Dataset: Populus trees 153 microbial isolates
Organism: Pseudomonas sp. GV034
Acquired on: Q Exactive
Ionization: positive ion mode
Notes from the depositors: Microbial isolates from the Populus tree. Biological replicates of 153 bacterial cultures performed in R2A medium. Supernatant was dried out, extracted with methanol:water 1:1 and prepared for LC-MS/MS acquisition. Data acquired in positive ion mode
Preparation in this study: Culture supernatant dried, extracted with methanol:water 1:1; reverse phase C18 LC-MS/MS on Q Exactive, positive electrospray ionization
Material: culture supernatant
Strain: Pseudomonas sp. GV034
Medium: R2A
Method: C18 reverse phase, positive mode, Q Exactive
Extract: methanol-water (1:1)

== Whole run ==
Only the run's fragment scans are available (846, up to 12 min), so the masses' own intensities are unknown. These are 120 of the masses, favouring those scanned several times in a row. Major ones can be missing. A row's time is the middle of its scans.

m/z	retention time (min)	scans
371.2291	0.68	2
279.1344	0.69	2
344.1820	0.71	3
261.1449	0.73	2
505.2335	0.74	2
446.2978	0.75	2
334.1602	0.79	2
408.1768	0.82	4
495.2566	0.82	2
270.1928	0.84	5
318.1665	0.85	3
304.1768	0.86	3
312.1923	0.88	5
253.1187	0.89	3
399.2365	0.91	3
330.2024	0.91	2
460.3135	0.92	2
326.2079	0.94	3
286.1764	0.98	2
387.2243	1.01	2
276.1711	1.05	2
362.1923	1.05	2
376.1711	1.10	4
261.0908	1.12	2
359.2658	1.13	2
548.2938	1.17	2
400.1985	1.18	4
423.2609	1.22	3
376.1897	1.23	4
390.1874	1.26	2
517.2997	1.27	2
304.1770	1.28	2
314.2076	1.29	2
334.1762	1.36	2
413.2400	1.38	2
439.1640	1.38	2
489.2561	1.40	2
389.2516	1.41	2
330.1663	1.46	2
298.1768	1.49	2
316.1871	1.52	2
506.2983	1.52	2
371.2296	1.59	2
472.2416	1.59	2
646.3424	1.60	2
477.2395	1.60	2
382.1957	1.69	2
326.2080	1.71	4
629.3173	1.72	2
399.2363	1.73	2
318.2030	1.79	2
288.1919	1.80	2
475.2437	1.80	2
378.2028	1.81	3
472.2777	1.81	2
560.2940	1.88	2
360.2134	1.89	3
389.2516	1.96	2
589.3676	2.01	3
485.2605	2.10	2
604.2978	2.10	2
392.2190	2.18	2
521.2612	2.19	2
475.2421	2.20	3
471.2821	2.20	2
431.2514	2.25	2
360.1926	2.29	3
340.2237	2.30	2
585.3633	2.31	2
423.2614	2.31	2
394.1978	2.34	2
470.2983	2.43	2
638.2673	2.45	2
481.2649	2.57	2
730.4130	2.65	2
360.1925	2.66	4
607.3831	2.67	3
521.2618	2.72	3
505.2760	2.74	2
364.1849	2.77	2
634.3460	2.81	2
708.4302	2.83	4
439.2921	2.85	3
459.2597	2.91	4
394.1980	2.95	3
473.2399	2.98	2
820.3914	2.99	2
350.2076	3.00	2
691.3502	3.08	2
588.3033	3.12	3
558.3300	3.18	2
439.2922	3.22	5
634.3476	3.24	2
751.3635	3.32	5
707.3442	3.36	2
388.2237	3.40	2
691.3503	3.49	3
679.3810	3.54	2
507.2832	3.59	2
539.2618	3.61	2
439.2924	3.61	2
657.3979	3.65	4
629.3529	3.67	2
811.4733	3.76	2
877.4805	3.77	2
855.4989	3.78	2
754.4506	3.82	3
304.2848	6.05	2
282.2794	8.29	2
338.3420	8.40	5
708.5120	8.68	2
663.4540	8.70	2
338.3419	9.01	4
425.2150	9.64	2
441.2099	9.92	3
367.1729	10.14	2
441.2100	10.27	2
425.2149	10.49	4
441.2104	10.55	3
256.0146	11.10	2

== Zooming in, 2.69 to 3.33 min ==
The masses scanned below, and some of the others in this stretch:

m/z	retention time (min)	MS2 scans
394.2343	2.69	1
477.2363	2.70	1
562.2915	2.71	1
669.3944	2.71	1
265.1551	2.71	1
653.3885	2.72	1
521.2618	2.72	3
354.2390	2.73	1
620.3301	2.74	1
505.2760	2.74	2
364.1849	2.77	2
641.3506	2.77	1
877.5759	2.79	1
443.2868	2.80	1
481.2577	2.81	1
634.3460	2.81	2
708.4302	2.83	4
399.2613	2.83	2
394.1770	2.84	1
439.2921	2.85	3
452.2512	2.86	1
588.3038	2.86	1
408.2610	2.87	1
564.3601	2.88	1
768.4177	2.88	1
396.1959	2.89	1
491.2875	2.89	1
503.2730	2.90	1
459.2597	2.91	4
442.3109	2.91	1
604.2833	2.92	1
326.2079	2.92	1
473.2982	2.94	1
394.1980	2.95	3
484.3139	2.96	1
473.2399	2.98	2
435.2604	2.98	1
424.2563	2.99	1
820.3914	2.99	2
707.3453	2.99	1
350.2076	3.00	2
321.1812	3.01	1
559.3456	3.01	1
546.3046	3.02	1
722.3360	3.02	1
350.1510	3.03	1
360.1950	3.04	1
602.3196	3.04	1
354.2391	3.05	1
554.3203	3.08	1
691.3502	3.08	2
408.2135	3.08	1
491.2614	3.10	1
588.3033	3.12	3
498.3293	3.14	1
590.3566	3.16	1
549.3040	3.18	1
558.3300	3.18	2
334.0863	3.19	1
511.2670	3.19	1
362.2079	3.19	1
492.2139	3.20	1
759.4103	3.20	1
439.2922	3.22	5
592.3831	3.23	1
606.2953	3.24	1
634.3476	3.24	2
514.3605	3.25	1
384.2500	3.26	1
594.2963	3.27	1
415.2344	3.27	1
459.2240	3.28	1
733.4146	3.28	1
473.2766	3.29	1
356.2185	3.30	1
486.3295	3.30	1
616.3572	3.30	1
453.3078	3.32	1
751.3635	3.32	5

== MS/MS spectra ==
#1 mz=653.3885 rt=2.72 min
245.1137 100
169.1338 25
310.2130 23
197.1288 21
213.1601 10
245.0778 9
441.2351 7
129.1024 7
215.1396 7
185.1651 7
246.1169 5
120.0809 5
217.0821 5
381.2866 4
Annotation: Tentatively CC(C)CC(NC(=O)C(N)C(C)C)C(=O)N1CCCC1C(=O)NC(C(=O)N1CCCC1C(=O)NC(CCC(=O)O)C(=O)O)C(C)C or a related isomer (C31H52N6O9, [M+H]+). Confidence 0.55.
Assigned peaks: 169.1338 = C9H17N2O+; 185.1651 = C10H21N2O+; 197.1288 = C10H17N2O2+; 213.1601 = C11H21N2O2+; 215.1396 = C10H19N2O3+; 217.0821 = C8H13N2O5+; 245.1137 = C10H17N2O5+; 310.2130 = C16H28N3O3+; 441.2351 = C20H33N4O7+

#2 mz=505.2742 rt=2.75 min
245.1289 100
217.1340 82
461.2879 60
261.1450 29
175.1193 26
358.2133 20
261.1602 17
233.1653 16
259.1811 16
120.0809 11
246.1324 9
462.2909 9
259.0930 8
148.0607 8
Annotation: Fragments with one fitting formula: 148.0607 C5H10NO4+.

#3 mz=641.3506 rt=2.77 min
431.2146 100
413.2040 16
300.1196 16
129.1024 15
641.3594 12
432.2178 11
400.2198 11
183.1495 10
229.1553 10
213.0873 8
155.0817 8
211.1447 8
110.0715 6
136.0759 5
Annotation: C29H49N6O10+; most likely C29H48N6O10 as [M+H]+. No structure assigned. Confidence 0.79.
Assigned peaks: 110.0715 = C5H8N3+; 136.0759 = C8H10NO+; 155.0817 = C7H11N2O2+; 183.1495 = C10H19N2O+; 211.1447 = C11H19N2O2+; 213.0873 = C9H13N2O4+; 229.1553 = C11H21N2O3+; 300.1196 = C12H18N3O6+; 413.2040 = C18H29N4O7+; 431.2146 = C18H31N4O8+

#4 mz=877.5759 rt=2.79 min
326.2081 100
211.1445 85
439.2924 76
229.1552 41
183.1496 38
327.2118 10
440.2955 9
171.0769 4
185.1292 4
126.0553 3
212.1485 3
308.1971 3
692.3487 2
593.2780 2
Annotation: Tentative composition C44H77N8O10+. Confidence 0.87.
Assigned peaks: 171.0769 = C7H11N2O3+; 183.1496 = C10H19N2O+; 185.1292 = C9H17N2O2+; 211.1445 = C11H19N2O2+; 229.1552 = C11H21N2O3+

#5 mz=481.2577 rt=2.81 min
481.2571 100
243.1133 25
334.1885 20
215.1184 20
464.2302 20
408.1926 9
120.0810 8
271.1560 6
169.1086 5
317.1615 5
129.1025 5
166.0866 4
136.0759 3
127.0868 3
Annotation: Tentative composition C25H33N6O4+. Confidence 0.76.
Assigned peaks: 127.0868 = C6H11N2O+; 136.0759 = C8H10NO+; 166.0866 = C9H12NO2+; 169.1086 = C7H13N4O+; 215.1184 = C13H15N2O+; 243.1133 = C14H15N2O2+; 271.1560 = C15H19N4O+; 317.1615 = C16H21N4O3+ (loss of C9H12N2O); 334.1885 = C16H24N5O3+ (loss of C9H9NO); 408.1926 = C23H26N3O4+ (loss of C2H7N3); 464.2302 = C25H30N5O4+ (loss of NH3); 481.2571 = C25H33N6O4+ precursor

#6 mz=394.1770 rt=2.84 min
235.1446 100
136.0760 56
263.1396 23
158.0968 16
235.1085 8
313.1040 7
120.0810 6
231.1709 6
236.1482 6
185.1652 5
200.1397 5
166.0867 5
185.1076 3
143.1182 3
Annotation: C22H24N3O4+; most likely C22H23N3O4 as [M+H]+. No structure assigned. Confidence 0.81.
Structure candidates for C22H23N3O4 [M+H]+, most likely first: CC1NC(C(=O)NC(Cc2ccc(O)cc2)C(=O)O)Cc2c1[nH]c1ccccc21 (in silico): 0.10; something else: 0.90
Assigned peaks: 136.0760 = C8H10NO+; 158.0968 = C11H12N+; 166.0867 = C9H12NO2+; 235.1085 = C12H15N2O3+ (loss of C10H9NO); 235.1446 = C13H19N2O2+ (loss of C9H5NO2); 263.1396 = C14H19N2O3+ (loss of C8H5NO)

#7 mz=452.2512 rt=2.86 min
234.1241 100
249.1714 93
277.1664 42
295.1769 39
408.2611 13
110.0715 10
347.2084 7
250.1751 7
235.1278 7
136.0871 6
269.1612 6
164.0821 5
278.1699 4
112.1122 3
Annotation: Tentative composition C21H34N5O6+. Confidence 0.60.
Assigned peaks: 110.0715 = C5H8N3+; 136.0871 = C7H10N3+; 164.0821 = C8H10N3O+; 234.1241 = C12H16N3O2+; 249.1714 = C13H21N4O+; 269.1612 = C12H21N4O3+ (loss of C9H13NO3); 277.1664 = C14H21N4O2+ (loss of C7H13NO4); 295.1769 = C14H23N4O3+ (loss of C7H11NO3); 347.2084 = C18H27N4O3+ (loss of C3H7NO3); 408.2611 = C20H34N5O4+ (loss of CO2)

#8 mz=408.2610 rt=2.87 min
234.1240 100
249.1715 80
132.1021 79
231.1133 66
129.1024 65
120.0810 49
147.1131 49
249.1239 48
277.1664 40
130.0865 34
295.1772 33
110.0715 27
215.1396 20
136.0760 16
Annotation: C20H34N5O4+; most likely C20H33N5O4 as [M+H]+. No structure assigned. A better scan would help confirm this. Confidence 0.80.
Assigned peaks: 110.0715 = C5H8N3+; 130.0865 = C6H12NO2+; 132.1021 = C6H14NO2+; 136.0760 = C8H10NO+; 147.1131 = C6H15N2O2+; 215.1396 = C10H19N2O3+ (loss of C10H15N3O); 231.1133 = C13H15N2O2+ (loss of C7H19N3O2); 234.1240 = C12H16N3O2+ (loss of C8H18N2O2); 249.1239 = C13H17N2O3+ (loss of C7H17N3O); 249.1715 = C13H21N4O+ (loss of C7H13NO3); 277.1664 = C14H21N4O2+ (loss of C6H13NO2); 295.1772 = C14H23N4O3+ (loss of C6H11NO)

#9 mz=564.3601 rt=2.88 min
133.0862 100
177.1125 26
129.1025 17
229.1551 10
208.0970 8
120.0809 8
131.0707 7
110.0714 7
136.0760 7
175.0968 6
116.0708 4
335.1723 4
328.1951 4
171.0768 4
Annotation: Likely dodecaethylene glycol, OCCOCCOCCOCCOCCOCCOCCOCCOCCOCCOCCOCCO (C24H50O13, [M+NH4]+). Confidence 0.84. Class: Organooxygen compounds.
Structure candidates for C24H50O13 [M+NH4]+, most likely first: dodecaethylene glycol, OCCOCCOCCOCCOCCOCCOCCOCCOCCOCCOCCOCCO: 0.84; something else: 0.16
Assigned peaks: 131.0707 = C6H11O3+; 133.0862 = C6H13O3+ from *CCOCCOCCO; 175.0968 = C8H15O4+; 177.1125 = C8H17O4+ from *CCOCCOCCOCCO; 208.0970 = C11H14NO3+

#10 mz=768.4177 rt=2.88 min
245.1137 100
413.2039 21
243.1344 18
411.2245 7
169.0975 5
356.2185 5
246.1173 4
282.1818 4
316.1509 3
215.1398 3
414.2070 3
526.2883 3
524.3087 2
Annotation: Tentative composition C35H58N7O12+. Confidence 0.71.
Assigned peaks: 169.0975 = C8H13N2O2+; 243.1344 = C11H19N2O4+; 245.1137 = C10H17N2O5+; 282.1818 = C14H24N3O3+

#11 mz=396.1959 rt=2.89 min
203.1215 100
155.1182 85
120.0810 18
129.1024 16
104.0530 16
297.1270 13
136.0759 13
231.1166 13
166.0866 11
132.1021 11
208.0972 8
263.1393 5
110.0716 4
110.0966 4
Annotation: [M+H]+ of C19H29N3O4S; probably Val-Met-Phe, CSCCC(NC(=O)C(N)C(C)C)C(=O)NC(Cc1ccccc1)C(=O)O or a near isomer. Confidence 0.71. Class: Polypeptides.
Assigned peaks: 104.0530 = C4H10NS+; 110.0716 = C5H8N3+; 132.1021 = C6H14NO2+; 136.0759 = C8H10NO+; 155.1182 = C8H15N2O+; 166.0866 = C9H12NO2+; 203.1215 = C9H19N2OS+ (loss of C10H11NO3); 208.0972 = C11H14NO3+ (loss of C8H16N2OS); 263.1393 = C14H19N2O3+ (loss of C5H11NOS); 297.1270 = C14H21N2O3S+ (loss of C5H9NO)

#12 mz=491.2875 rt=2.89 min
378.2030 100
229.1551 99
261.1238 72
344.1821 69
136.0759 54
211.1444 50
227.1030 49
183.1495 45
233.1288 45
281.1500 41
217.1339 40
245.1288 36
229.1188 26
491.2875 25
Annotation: C25H39N4O6+; most likely C25H38N4O6 as [M+H]+. No structure assigned. Confidence 0.82.
Assigned peaks: 136.0759 = C8H10NO+; 183.1495 = C10H19N2O+; 211.1444 = C11H19N2O2+; 217.1339 = C13H17N2O+; 227.1030 = C10H15N2O4+; 229.1188 = C10H17N2O4+; 229.1551 = C11H21N2O3+; 233.1288 = C13H17N2O2+; 245.1288 = C14H17N2O2+; 261.1238 = C14H17N2O3+; 281.1500 = C14H21N2O4+; 344.1821 = C15H26N3O6+ (loss of C10H13N); 378.2030 = C19H28N3O5+ (loss of C6H11NO); 491.2875 = C25H39N4O6+ precursor

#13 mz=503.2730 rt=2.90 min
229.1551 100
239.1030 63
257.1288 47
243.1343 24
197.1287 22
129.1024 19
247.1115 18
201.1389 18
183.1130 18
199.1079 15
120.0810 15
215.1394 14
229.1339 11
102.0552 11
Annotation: Tentative composition C22H39N4O9+. A better scan would help confirm this. Confidence 0.59.
Assigned peaks: 102.0552 = C4H8NO2+; 183.1130 = C9H15N2O2+; 197.1287 = C10H17N2O2+; 199.1079 = C9H15N2O3+; 201.1389 = C13H17N2+; 215.1394 = C10H19N2O3+; 229.1339 = C14H17N2O+; 229.1551 = C11H21N2O3+; 239.1030 = C11H15N2O4+; 243.1343 = C11H19N2O4+; 247.1115 = C18H15O+; 257.1288 = C15H17N2O2+

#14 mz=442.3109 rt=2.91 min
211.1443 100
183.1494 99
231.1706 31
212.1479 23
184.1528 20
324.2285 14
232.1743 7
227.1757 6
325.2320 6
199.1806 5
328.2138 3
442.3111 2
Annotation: Tentative composition C22H41N4O5+. What was isolated is the M+1 isotope of that ion. Confidence 0.57.

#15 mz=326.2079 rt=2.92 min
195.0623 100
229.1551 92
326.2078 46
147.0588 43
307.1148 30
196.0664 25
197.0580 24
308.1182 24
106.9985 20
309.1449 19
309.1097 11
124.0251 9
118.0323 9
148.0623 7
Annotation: C16H28N3O4+; most likely C16H27N3O4 as [M+H]+. No structure assigned.

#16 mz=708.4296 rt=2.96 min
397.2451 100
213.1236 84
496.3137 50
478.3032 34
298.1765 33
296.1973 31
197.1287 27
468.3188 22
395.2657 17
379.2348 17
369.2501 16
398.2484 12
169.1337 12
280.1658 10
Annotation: [M+H]+ of C34H57N7O9; probably CC(C)C(NC(=O)C(NC(=O)C1CCCN1C(=O)C(N)C(C)O)C(C)C)C(=O)NC(C(=O)N1CCCC1C(=O)N1CCCC1C(=O)O)C(C)C or a near isomer. Confidence 0.80. Class: Polypeptides.
Assigned peaks: 169.1337 = C9H17N2O+; 197.1287 = C10H17N2O2+; 213.1236 = C10H17N2O3+; 280.1658 = C14H22N3O3+; 296.1973 = C15H26N3O3+; 298.1765 = C14H24N3O4+; 496.3137 = C24H42N5O6+

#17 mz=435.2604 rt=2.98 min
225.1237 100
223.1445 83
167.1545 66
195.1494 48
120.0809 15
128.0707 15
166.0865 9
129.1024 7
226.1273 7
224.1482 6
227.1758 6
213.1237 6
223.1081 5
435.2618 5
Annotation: C22H35N4O5+; most likely C22H34N4O5 as [M+H]+. No structure assigned. Confidence 0.80.
Assigned peaks: 128.0707 = C6H10NO2+; 166.0865 = C9H12NO2+; 167.1545 = C10H19N2+; 195.1494 = C11H19N2O+; 213.1237 = C10H17N2O3+; 223.1081 = C11H15N2O3+; 223.1445 = C12H19N2O2+; 225.1237 = C11H17N2O3+; 227.1758 = C12H23N2O2+; 435.2618 = C22H35N4O5+ precursor

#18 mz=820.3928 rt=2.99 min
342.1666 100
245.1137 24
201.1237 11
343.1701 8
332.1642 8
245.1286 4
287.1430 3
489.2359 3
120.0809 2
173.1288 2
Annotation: Tentative composition C38H58N7O11S+. Confidence 0.72.
Assigned peaks: 201.1237 = C9H17N2O3+; 245.1137 = C10H17N2O5+

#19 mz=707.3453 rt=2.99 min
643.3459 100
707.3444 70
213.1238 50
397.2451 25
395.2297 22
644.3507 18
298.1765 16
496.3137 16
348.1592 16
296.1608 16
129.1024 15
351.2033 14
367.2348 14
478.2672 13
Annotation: Tentative composition C32H52N4NaO12+. A better scan would help confirm this. Confidence 0.78.
Assigned peaks: 213.1238 = C10H17N2O3+; 296.1608 = C14H22N3O4+; 298.1765 = C14H24N3O4+; 348.1592 = C22H22NO3+; 643.3459 = C31H51N2O12+ (loss of CHN2Na); 707.3444 = C32H52N4NaO12+ precursor

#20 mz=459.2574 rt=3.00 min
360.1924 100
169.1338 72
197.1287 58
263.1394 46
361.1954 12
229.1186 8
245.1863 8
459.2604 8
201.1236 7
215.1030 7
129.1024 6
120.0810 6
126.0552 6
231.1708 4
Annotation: Fragments with one fitting formula: 169.1338 C9H17N2O+, 126.0552 C6H8NO2+.

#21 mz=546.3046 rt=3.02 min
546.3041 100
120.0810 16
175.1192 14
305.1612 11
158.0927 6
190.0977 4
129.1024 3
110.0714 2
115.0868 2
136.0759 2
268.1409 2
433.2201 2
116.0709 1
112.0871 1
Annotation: Ranked ion formulas (unconfirmed): C23H41FN7O7+ 0.60. Top candidate: [M+H]+ of C23H40FN7O7. If C23H41FN7O7+: assigned ions: 190.0977 C10H12N3O+, 175.1192 C6H15N4O2+, 158.0927 C6H12N3O2+, 136.0759 C8H10NO+, 116.0709 C5H10NO2+, 115.0868 C5H11N2O+, 112.0871 C5H10N3+, 110.0714 C5H8N3+.

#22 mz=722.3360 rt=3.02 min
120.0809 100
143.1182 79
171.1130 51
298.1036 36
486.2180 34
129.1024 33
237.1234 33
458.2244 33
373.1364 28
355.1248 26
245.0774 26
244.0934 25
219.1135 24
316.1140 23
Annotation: C32H48N7O12+; most likely C32H47N7O12 as [M+H]+. No structure assigned. Confidence 0.88.
Assigned peaks: 143.1182 = C7H15N2O+; 171.1130 = C8H15N2O2+; 219.1135 = C12H15N2O2+; 237.1234 = C12H17N2O3+; 244.0934 = C9H14N3O5+; 245.0774 = C9H13N2O6+; 298.1036 = C12H16N3O6+; 316.1140 = C12H18N3O7+; 373.1364 = C14H21N4O8+

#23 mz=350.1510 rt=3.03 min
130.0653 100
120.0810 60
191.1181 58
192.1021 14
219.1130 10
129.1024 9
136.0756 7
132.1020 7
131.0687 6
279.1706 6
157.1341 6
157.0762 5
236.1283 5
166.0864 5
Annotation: Ranked ion formulas (unconfirmed): C20H20N3O3+ 0.12. Fragments with one fitting formula: 157.1341 C8H17N2O+, 157.0762 C10H9N2+, 136.0756 C8H10NO+, 132.1020 C6H14NO2+, 130.0653 C9H8N+.

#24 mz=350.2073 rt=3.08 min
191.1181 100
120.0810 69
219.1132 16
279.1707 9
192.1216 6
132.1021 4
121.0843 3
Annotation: Tentatively Ala-Phe-Leu, CC(C)CC(NC(=O)C(Cc1ccccc1)NC(=O)C(C)N)C(=O)O or a related isomer (C18H27N3O4, [M+H]+). Confidence 0.51.
Structure candidates for C18H27N3O4 [M+H]+, most likely first: Ala-Phe-Leu, CC(C)CC(NC(=O)C(Cc1ccccc1)NC(=O)C(C)N)C(=O)O: 0.11; Ala-Phe-Ile, CCC(C)C(NC(=O)C(Cc1ccccc1)NC(=O)C(C)N)C(=O)O: 0.06; something else: 0.83
Assigned peaks: 132.1021 = C6H14NO2+; 191.1181 = C11H15N2O+ (loss of C7H13NO3); 219.1132 = C12H15N2O2+ (loss of C6H13NO2); 279.1707 = C15H23N2O3+ (loss of C3H5NO)

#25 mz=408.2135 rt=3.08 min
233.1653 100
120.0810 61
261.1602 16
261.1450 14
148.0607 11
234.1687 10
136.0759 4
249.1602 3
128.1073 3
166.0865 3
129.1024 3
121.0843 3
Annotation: Tentatively Phe-Leu-Glu, CC(C)CC(NC(=O)C(N)Cc1ccccc1)C(=O)NC(CCC(=O)O)C(=O)O or a related isomer (C20H29N3O6, [M+H]+). Confidence 0.53. Class: Polypeptides.
Structure candidates for C20H29N3O6 [M+H]+, most likely first: Phe-Leu-Glu, CC(C)CC(NC(=O)C(N)Cc1ccccc1)C(=O)NC(CCC(=O)O)C(=O)O: 0.15; Phe-Ile-Glu, CCC(C)C(NC(=O)C(N)Cc1ccccc1)C(=O)NC(CCC(=O)O)C(=O)O: 0.11; Ile-Phe-Glu, CCC(C)C(N)C(=O)NC(Cc1ccccc1)C(=O)NC(CCC(=O)O)C(=O)O: 0.03; something else: 0.71
Assigned peaks: 148.0607 = C5H10NO4+; 233.1653 = C14H21N2O+ (loss of C6H9NO5); 261.1450 = C11H21N2O5+ (loss of C9H9NO); 261.1602 = C15H21N2O2+ (loss of C5H9NO4)

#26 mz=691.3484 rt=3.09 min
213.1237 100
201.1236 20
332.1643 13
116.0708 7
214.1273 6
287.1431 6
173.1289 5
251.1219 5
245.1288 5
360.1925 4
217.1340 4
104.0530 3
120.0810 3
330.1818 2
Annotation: Tentative composition C33H51N6O8S+. Confidence 0.89. Class: Polypeptides.
Assigned peaks: 116.0708 = C5H10NO2+; 173.1289 = C8H17N2O2+; 201.1236 = C9H17N2O3+; 213.1237 = C10H17N2O3+; 245.1288 = C14H17N2O2+; 251.1219 = C13H19N2OS+

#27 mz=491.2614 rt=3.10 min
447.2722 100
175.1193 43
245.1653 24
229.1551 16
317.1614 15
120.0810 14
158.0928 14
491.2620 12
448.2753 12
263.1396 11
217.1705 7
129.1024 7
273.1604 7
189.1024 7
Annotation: C23H35N6O6+; most likely C23H34N6O6 as [M+H]+. No structure assigned. Confidence 0.90.
Assigned peaks: 158.0928 = C6H12N3O2+; 175.1193 = C6H15N4O2+; 189.1024 = C11H13N2O+; 217.1705 = C14H21N2+; 229.1551 = C11H21N2O3+; 245.1653 = C15H21N2O+; 263.1396 = C14H19N2O3+; 273.1604 = C16H21N2O2+; 317.1614 = C16H21N4O3+ (loss of C7H14N2O3); 447.2722 = C22H35N6O4+ (loss of CO2); 491.2620 = C23H35N6O6+ precursor

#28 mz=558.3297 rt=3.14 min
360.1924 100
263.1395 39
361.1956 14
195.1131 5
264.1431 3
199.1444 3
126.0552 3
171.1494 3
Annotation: [M+H]+ of C29H43N5O6; probably CC(C)C(N)C(=O)NC(C(=O)N1CCCC1C(=O)N1CCCC1C(=O)NC(Cc1ccccc1)C(=O)O)C(C)C or a near isomer. Confidence 0.78. Class: Polypeptides.
Assigned peaks: 195.1131 = C10H15N2O2+; 263.1395 = C14H19N2O3+; 360.1924 = C19H26N3O4+ (loss of C10H18N2O2)

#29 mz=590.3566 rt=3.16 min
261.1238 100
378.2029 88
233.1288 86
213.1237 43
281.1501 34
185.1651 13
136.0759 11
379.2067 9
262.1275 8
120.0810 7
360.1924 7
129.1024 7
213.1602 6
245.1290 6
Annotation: C30H48N5O7+; most likely C30H47N5O7 as [M+H]+. No structure assigned. Confidence 0.90. Class: Polypeptides.
Assigned peaks: 136.0759 = C8H10NO+; 185.1651 = C10H21N2O+; 213.1237 = C10H17N2O3+; 213.1602 = C11H21N2O2+; 233.1288 = C13H17N2O2+; 245.1290 = C14H17N2O2+; 261.1238 = C14H17N2O3+; 281.1501 = C14H21N2O4+; 360.1924 = C19H26N3O4+; 378.2029 = C19H28N3O5+

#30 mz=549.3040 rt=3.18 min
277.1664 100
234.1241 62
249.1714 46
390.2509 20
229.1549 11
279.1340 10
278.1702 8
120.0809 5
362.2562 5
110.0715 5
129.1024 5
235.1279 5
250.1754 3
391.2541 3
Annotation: Tentative composition C26H41N6O7+. A better scan would help confirm this. Confidence 0.70.
Assigned peaks: 110.0715 = C5H8N3+; 229.1549 = C11H21N2O3+; 234.1241 = C12H16N3O2+; 249.1714 = C13H21N4O+; 277.1664 = C14H21N4O2+; 279.1340 = C14H19N2O4+; 362.2562 = C19H32N5O2+ (loss of C7H9NO5); 390.2509 = C20H32N5O3+ (loss of C6H9NO4)

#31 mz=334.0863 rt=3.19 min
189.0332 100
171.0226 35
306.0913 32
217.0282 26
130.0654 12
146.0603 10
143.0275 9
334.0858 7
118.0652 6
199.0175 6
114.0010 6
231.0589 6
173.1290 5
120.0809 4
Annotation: C15H16N3O4S+; most likely C15H15N3O4S as [M+H]+. No structure assigned. Confidence 0.87. Class: Carboxylic acids and derivatives.
Structure candidates for C15H15N3O4S [M+H]+, most likely first: O=C(O)CNC(=O)C1CSC(c2c[nH]c3ccccc23)C(=O)N1 (in silico): 0.15; O=CN1C(C(=O)NCC(=O)O)CSC1c1c[nH]c2ccccc12 (in silico): 0.03; something else: 0.82
Assigned peaks: 114.0010 = C4H4NOS+; 118.0652 = C8H8N+; 130.0654 = C9H8N+; 143.0275 = C5H7N2OS+ (loss of C10H9NO3); 146.0603 = C9H8NO+ (loss of C6H8N2O3S); 199.0175 = C7H7N2O3S+ (loss of C8H9NO); 217.0282 = C7H9N2O4S+ (loss of C8H7N); 231.0589 = C12H11N2OS+ (loss of C3H5NO3); 306.0913 = C14H16N3O3S+ (loss of CO); 334.0858 = C15H16N3O4S+ precursor

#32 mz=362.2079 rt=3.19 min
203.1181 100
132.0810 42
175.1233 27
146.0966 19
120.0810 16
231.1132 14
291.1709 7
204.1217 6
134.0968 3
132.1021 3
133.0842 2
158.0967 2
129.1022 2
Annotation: C19H28N3O4+; most likely C19H27N3O4 as [M+H]+. No structure assigned. Confidence 0.88.
Assigned peaks: 132.0810 = C9H10N+; 146.0966 = C10H12N+; 175.1233 = C11H15N2+ (loss of C8H13NO4); 203.1181 = C12H15N2O+ (loss of C7H13NO3); 231.1132 = C13H15N2O2+ (loss of C6H13NO2); 291.1709 = C16H23N2O3+ (loss of C3H5NO)

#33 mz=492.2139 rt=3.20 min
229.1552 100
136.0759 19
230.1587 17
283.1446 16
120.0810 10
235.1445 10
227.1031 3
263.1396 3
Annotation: Tentatively Tyr-Phe-Tyr, NC(Cc1ccc(O)cc1)C(=O)NC(Cc1ccccc1)C(=O)NC(Cc1ccc(O)cc1)C(=O)O or a related isomer (C27H29N3O6, [M+H]+). Confidence 0.52.
Structure candidates for C27H29N3O6 [M+H]+, most likely first: Tyr-Phe-Tyr, NC(Cc1ccc(O)cc1)C(=O)NC(Cc1ccccc1)C(=O)NC(Cc1ccc(O)cc1)C(=O)O: 0.27; Phe-Tyr-Tyr, NC(Cc1ccccc1)C(=O)NC(Cc1ccc(O)cc1)C(=O)NC(Cc1ccc(O)cc1)C(=O)O: 0.09; something else: 0.64
Assigned peaks: 136.0759 = C8H10NO+; 229.1552 = C11H21N2O3+; 235.1445 = C13H19N2O2+; 283.1446 = C17H19N2O2+

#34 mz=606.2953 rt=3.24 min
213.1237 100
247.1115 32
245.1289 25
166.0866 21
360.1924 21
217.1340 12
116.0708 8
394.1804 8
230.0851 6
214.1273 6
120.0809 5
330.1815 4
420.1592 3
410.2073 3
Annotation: C29H44N5O7S+; most likely C29H43N5O7S as [M+H]+. No structure assigned. Confidence 0.85. Class: Polypeptides.
Assigned peaks: 116.0708 = C5H10NO2+; 166.0866 = C9H12NO2+; 213.1237 = C10H17N2O3+; 217.1340 = C13H17N2O+; 230.0851 = C10H16NO3S+; 245.1289 = C14H17N2O2+

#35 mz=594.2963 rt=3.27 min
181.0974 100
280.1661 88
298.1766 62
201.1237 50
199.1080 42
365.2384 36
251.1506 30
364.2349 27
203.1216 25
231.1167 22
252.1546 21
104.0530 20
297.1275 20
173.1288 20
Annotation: Tentative composition C28H44N5O7S+. Confidence 0.56.
Assigned peaks: 104.0530 = C4H10NS+; 173.1288 = C8H17N2O2+; 181.0974 = C9H13N2O2+; 199.1080 = C9H15N2O3+; 201.1237 = C9H17N2O3+; 203.1216 = C9H19N2OS+; 251.1506 = C12H19N4O2+; 252.1546 = C15H24OS+•; 280.1661 = C14H22N3O3+; 298.1766 = C14H24N3O4+; 365.2384 = C19H33N4OS+

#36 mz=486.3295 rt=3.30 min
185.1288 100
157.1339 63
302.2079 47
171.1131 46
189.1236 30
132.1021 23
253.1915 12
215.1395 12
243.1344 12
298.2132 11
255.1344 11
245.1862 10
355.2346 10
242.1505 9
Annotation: C23H44N5O6+; most likely C23H43N5O6 as [M+H]+. No structure assigned. Confidence 0.86.
Assigned peaks: 132.1021 = C6H14NO2+; 157.1339 = C8H17N2O+; 171.1131 = C8H15N2O2+; 185.1288 = C9H17N2O2+; 189.1236 = C8H17N2O3+; 215.1395 = C10H19N2O3+; 242.1505 = C11H20N3O3+; 243.1344 = C11H19N2O4+; 245.1862 = C12H25N2O3+; 253.1915 = C14H25N2O2+; 255.1344 = C12H19N2O4+; 298.2132 = C15H28N3O3+ (loss of C8H16N2O3); 302.2079 = C14H28N3O4+ (loss of C9H16N2O2); 355.2346 = C17H31N4O4+ (loss of C6H13NO2)

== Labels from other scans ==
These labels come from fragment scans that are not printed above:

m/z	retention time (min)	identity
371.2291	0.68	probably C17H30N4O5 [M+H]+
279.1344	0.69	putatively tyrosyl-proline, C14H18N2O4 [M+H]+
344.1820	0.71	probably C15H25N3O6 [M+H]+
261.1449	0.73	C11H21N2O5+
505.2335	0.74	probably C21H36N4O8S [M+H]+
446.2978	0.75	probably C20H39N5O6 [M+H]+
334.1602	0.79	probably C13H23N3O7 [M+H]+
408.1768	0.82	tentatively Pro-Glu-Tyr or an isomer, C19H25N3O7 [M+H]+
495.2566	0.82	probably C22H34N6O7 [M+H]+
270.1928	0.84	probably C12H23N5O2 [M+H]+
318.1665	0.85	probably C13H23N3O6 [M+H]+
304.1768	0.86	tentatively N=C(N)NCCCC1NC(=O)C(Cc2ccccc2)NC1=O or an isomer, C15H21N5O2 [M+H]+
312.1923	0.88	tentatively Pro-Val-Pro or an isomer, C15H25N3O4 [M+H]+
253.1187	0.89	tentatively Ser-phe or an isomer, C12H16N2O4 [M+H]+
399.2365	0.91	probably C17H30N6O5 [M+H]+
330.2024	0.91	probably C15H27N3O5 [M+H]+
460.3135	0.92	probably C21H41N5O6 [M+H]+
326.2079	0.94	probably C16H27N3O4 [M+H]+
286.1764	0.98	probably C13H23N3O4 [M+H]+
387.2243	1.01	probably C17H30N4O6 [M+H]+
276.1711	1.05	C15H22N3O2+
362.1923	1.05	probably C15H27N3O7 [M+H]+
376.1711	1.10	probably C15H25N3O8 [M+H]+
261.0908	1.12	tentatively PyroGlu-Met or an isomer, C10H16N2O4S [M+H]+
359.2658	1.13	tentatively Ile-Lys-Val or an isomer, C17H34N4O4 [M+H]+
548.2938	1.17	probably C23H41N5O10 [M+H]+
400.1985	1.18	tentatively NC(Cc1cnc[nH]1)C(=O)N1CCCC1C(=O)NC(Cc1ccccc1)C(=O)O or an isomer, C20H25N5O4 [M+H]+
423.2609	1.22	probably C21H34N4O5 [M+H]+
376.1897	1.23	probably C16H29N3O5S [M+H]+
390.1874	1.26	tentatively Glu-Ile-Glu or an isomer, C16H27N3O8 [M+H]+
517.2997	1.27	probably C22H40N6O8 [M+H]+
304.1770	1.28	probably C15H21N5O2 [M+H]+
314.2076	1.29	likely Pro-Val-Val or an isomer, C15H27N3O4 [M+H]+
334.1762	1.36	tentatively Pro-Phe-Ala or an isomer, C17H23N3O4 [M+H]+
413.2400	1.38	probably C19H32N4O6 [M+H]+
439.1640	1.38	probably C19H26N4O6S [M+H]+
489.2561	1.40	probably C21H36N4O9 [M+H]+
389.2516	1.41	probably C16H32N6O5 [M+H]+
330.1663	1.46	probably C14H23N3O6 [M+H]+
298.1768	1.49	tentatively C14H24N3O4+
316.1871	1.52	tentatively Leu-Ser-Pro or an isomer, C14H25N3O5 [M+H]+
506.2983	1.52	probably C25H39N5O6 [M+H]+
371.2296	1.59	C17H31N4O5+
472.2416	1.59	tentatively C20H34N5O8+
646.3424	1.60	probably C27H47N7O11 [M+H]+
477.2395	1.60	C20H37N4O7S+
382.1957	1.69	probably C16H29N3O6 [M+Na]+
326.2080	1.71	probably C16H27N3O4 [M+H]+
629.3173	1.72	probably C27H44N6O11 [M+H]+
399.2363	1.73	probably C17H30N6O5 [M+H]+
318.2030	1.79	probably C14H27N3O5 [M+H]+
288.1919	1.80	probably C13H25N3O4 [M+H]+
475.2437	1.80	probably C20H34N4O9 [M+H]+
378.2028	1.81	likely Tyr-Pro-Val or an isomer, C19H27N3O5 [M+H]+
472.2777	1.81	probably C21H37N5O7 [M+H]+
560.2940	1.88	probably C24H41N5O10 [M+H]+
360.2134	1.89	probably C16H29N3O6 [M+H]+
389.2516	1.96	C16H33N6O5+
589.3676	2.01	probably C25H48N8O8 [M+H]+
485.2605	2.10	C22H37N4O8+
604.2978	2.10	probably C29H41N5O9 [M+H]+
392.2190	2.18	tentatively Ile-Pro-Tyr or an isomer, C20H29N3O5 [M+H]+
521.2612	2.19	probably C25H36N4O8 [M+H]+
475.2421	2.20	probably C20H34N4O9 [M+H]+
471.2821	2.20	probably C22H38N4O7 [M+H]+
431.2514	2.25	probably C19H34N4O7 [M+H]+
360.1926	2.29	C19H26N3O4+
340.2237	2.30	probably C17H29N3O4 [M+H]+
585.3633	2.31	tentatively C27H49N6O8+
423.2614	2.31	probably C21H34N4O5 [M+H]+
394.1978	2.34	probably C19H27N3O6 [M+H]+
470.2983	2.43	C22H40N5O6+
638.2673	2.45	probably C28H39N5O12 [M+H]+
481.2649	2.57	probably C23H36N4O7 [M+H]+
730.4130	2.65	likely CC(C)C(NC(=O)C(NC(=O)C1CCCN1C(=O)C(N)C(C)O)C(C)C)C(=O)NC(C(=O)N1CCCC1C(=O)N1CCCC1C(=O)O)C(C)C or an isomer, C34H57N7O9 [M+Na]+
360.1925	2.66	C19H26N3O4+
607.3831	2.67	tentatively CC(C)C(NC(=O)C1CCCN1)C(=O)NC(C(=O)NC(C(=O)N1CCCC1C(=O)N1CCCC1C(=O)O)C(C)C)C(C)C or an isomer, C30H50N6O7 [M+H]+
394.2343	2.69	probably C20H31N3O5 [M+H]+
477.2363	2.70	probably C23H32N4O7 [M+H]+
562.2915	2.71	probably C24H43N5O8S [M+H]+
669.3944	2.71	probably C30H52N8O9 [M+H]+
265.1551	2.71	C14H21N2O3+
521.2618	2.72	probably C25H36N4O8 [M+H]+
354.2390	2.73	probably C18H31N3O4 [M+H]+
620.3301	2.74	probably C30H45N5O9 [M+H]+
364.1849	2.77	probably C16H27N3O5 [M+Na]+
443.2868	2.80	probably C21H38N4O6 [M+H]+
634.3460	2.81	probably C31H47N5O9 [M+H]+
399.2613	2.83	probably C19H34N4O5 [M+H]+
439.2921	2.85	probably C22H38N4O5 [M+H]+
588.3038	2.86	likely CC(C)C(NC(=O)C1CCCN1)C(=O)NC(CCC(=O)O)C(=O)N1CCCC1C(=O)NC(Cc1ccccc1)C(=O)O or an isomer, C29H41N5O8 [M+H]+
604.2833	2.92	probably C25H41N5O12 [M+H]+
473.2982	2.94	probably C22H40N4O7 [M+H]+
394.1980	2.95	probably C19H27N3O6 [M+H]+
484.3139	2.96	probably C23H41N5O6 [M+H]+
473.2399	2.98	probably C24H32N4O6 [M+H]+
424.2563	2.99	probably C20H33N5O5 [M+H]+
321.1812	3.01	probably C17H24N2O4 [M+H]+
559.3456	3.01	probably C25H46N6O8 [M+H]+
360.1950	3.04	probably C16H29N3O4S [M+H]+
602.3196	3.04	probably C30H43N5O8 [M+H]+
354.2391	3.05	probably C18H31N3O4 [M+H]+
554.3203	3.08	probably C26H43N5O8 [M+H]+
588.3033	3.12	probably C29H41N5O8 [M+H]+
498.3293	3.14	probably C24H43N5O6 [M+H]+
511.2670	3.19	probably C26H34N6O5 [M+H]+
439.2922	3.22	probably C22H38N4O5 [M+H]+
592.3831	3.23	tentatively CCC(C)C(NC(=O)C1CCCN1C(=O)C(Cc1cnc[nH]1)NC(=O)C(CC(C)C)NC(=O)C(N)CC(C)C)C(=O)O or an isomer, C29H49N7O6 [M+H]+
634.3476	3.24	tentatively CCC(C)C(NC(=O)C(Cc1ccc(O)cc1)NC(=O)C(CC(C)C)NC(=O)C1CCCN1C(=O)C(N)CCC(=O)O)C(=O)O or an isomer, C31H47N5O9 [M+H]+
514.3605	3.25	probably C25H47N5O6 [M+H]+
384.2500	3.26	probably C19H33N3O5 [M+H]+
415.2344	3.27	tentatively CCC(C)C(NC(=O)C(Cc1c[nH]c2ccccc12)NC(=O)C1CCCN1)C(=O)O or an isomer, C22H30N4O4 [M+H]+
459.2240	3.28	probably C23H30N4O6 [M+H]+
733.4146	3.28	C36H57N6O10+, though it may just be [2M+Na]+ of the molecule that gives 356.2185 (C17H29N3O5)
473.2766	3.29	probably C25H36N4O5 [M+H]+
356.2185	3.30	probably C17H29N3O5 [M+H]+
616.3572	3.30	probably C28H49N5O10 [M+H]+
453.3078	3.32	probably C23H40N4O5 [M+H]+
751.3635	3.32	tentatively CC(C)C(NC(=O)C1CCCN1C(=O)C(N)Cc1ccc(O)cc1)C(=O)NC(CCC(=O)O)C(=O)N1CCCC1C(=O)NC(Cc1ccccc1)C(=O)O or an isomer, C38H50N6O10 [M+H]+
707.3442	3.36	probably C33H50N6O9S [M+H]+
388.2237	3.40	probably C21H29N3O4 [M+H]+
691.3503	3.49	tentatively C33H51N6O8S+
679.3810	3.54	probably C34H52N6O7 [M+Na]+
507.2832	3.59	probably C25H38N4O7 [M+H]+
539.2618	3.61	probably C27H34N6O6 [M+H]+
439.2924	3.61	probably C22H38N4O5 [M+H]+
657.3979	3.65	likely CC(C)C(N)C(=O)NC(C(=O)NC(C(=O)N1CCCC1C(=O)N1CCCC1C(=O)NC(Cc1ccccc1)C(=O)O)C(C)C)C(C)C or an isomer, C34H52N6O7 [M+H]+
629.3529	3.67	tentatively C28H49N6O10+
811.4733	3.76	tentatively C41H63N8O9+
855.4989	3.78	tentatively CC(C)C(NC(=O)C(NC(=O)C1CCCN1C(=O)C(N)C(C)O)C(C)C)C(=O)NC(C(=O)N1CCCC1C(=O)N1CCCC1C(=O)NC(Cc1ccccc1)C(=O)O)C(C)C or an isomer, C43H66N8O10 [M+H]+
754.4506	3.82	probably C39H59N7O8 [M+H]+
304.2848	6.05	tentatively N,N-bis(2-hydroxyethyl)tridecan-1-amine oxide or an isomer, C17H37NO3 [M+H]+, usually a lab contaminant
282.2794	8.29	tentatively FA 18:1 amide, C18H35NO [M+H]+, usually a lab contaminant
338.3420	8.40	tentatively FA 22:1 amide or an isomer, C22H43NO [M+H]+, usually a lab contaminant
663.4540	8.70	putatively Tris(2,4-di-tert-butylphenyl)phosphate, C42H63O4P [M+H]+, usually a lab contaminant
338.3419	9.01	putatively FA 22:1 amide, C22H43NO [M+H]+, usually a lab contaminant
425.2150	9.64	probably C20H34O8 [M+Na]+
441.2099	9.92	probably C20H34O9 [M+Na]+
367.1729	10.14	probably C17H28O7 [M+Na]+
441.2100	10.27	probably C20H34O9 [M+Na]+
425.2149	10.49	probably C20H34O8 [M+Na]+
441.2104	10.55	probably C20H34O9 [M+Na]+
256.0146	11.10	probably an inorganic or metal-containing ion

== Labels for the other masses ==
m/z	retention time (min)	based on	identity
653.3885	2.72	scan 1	tentatively CC(C)CC(NC(=O)C(N)C(C)C)C(=O)N1CCCC1C(=O)NC(C(=O)N1CCCC1C(=O)NC(CCC(=O)O)C(=O)O)C(C)C or an isomer, C31H52N6O9 [M+H]+
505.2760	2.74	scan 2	unknown
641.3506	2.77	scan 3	probably C29H48N6O10 [M+H]+
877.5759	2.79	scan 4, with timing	probably [2M+H]+ of the molecule that gives 439.2921 (C22H38N4O5)
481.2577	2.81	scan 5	tentatively C25H33N6O4+
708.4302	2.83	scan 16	likely CC(C)C(NC(=O)C(NC(=O)C1CCCN1C(=O)C(N)C(C)O)C(C)C)C(=O)NC(C(=O)N1CCCC1C(=O)N1CCCC1C(=O)O)C(C)C or an isomer, C34H57N7O9 [M+H]+
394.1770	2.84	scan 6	probably C22H23N3O4 [M+H]+
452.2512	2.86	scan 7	tentatively C21H34N5O6+
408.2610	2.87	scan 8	probably C20H33N5O4 [M+H]+
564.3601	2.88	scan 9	likely dodecaethylene glycol, C24H50O13 [M+NH4]+, usually a lab contaminant
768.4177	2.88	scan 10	tentatively C35H58N7O12+
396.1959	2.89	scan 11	likely Val-Met-Phe or an isomer, C19H29N3O4S [M+H]+
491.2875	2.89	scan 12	probably C25H38N4O6 [M+H]+
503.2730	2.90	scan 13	tentatively C22H39N4O9+
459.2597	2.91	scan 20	unknown
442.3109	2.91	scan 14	perhaps an isotope peak of C22H41N4O5+
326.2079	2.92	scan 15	probably C16H27N3O4 [M+H]+
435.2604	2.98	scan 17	probably C22H34N4O5 [M+H]+
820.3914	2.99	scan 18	tentatively C38H58N7O11S+
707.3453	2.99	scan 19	tentatively C32H52N4NaO12+
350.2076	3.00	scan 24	tentatively Ala-Phe-Leu or an isomer, C18H27N3O4 [M+H]+
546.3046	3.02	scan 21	unknown
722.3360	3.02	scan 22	probably C32H47N7O12 [M+H]+
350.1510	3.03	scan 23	unknown
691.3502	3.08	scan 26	tentatively C33H51N6O8S+
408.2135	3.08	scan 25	tentatively Phe-Leu-Glu or an isomer, C20H29N3O6 [M+H]+
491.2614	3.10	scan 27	probably C23H34N6O6 [M+H]+
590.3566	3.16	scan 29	probably C30H47N5O7 [M+H]+
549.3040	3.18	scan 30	tentatively C26H41N6O7+
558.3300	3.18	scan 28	likely CC(C)C(N)C(=O)NC(C(=O)N1CCCC1C(=O)N1CCCC1C(=O)NC(Cc1ccccc1)C(=O)O)C(C)C or an isomer, C29H43N5O6 [M+H]+
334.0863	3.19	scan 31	probably C15H15N3O4S [M+H]+
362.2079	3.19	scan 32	probably C19H27N3O4 [M+H]+
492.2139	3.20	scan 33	tentatively Tyr-Phe-Tyr or an isomer, C27H29N3O6 [M+H]+
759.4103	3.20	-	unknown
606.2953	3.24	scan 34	probably C29H43N5O7S [M+H]+
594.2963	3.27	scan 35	tentatively C28H44N5O7S+
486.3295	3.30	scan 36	probably C23H43N5O6 [M+H]+
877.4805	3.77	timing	probably [M+Na]+ of the molecule that gives 855.4989 (C43H66N8O10)
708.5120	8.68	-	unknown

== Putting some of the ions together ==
- At 2.85 min, 2 masses probably come from one molecule, C22H38N4O5: 439.2921 [M+H]+ and 877.5759 [2M+H]+.
- At 3.78 min, 2 masses probably come from one molecule, tentatively CC(C)C(NC(=O)C(NC(=O)C1CCCN1C(=O)C(N)C(C)O)C(C)C)C(=O)NC(C(=O)N1CCCC1C(=O)N1CCCC1C(=O)NC(Cc1ccccc1)C(=O)O)C(C)C or an isomer (C43H66N8O10): 855.4989 [M+H]+ and 877.4805 [M+Na]+.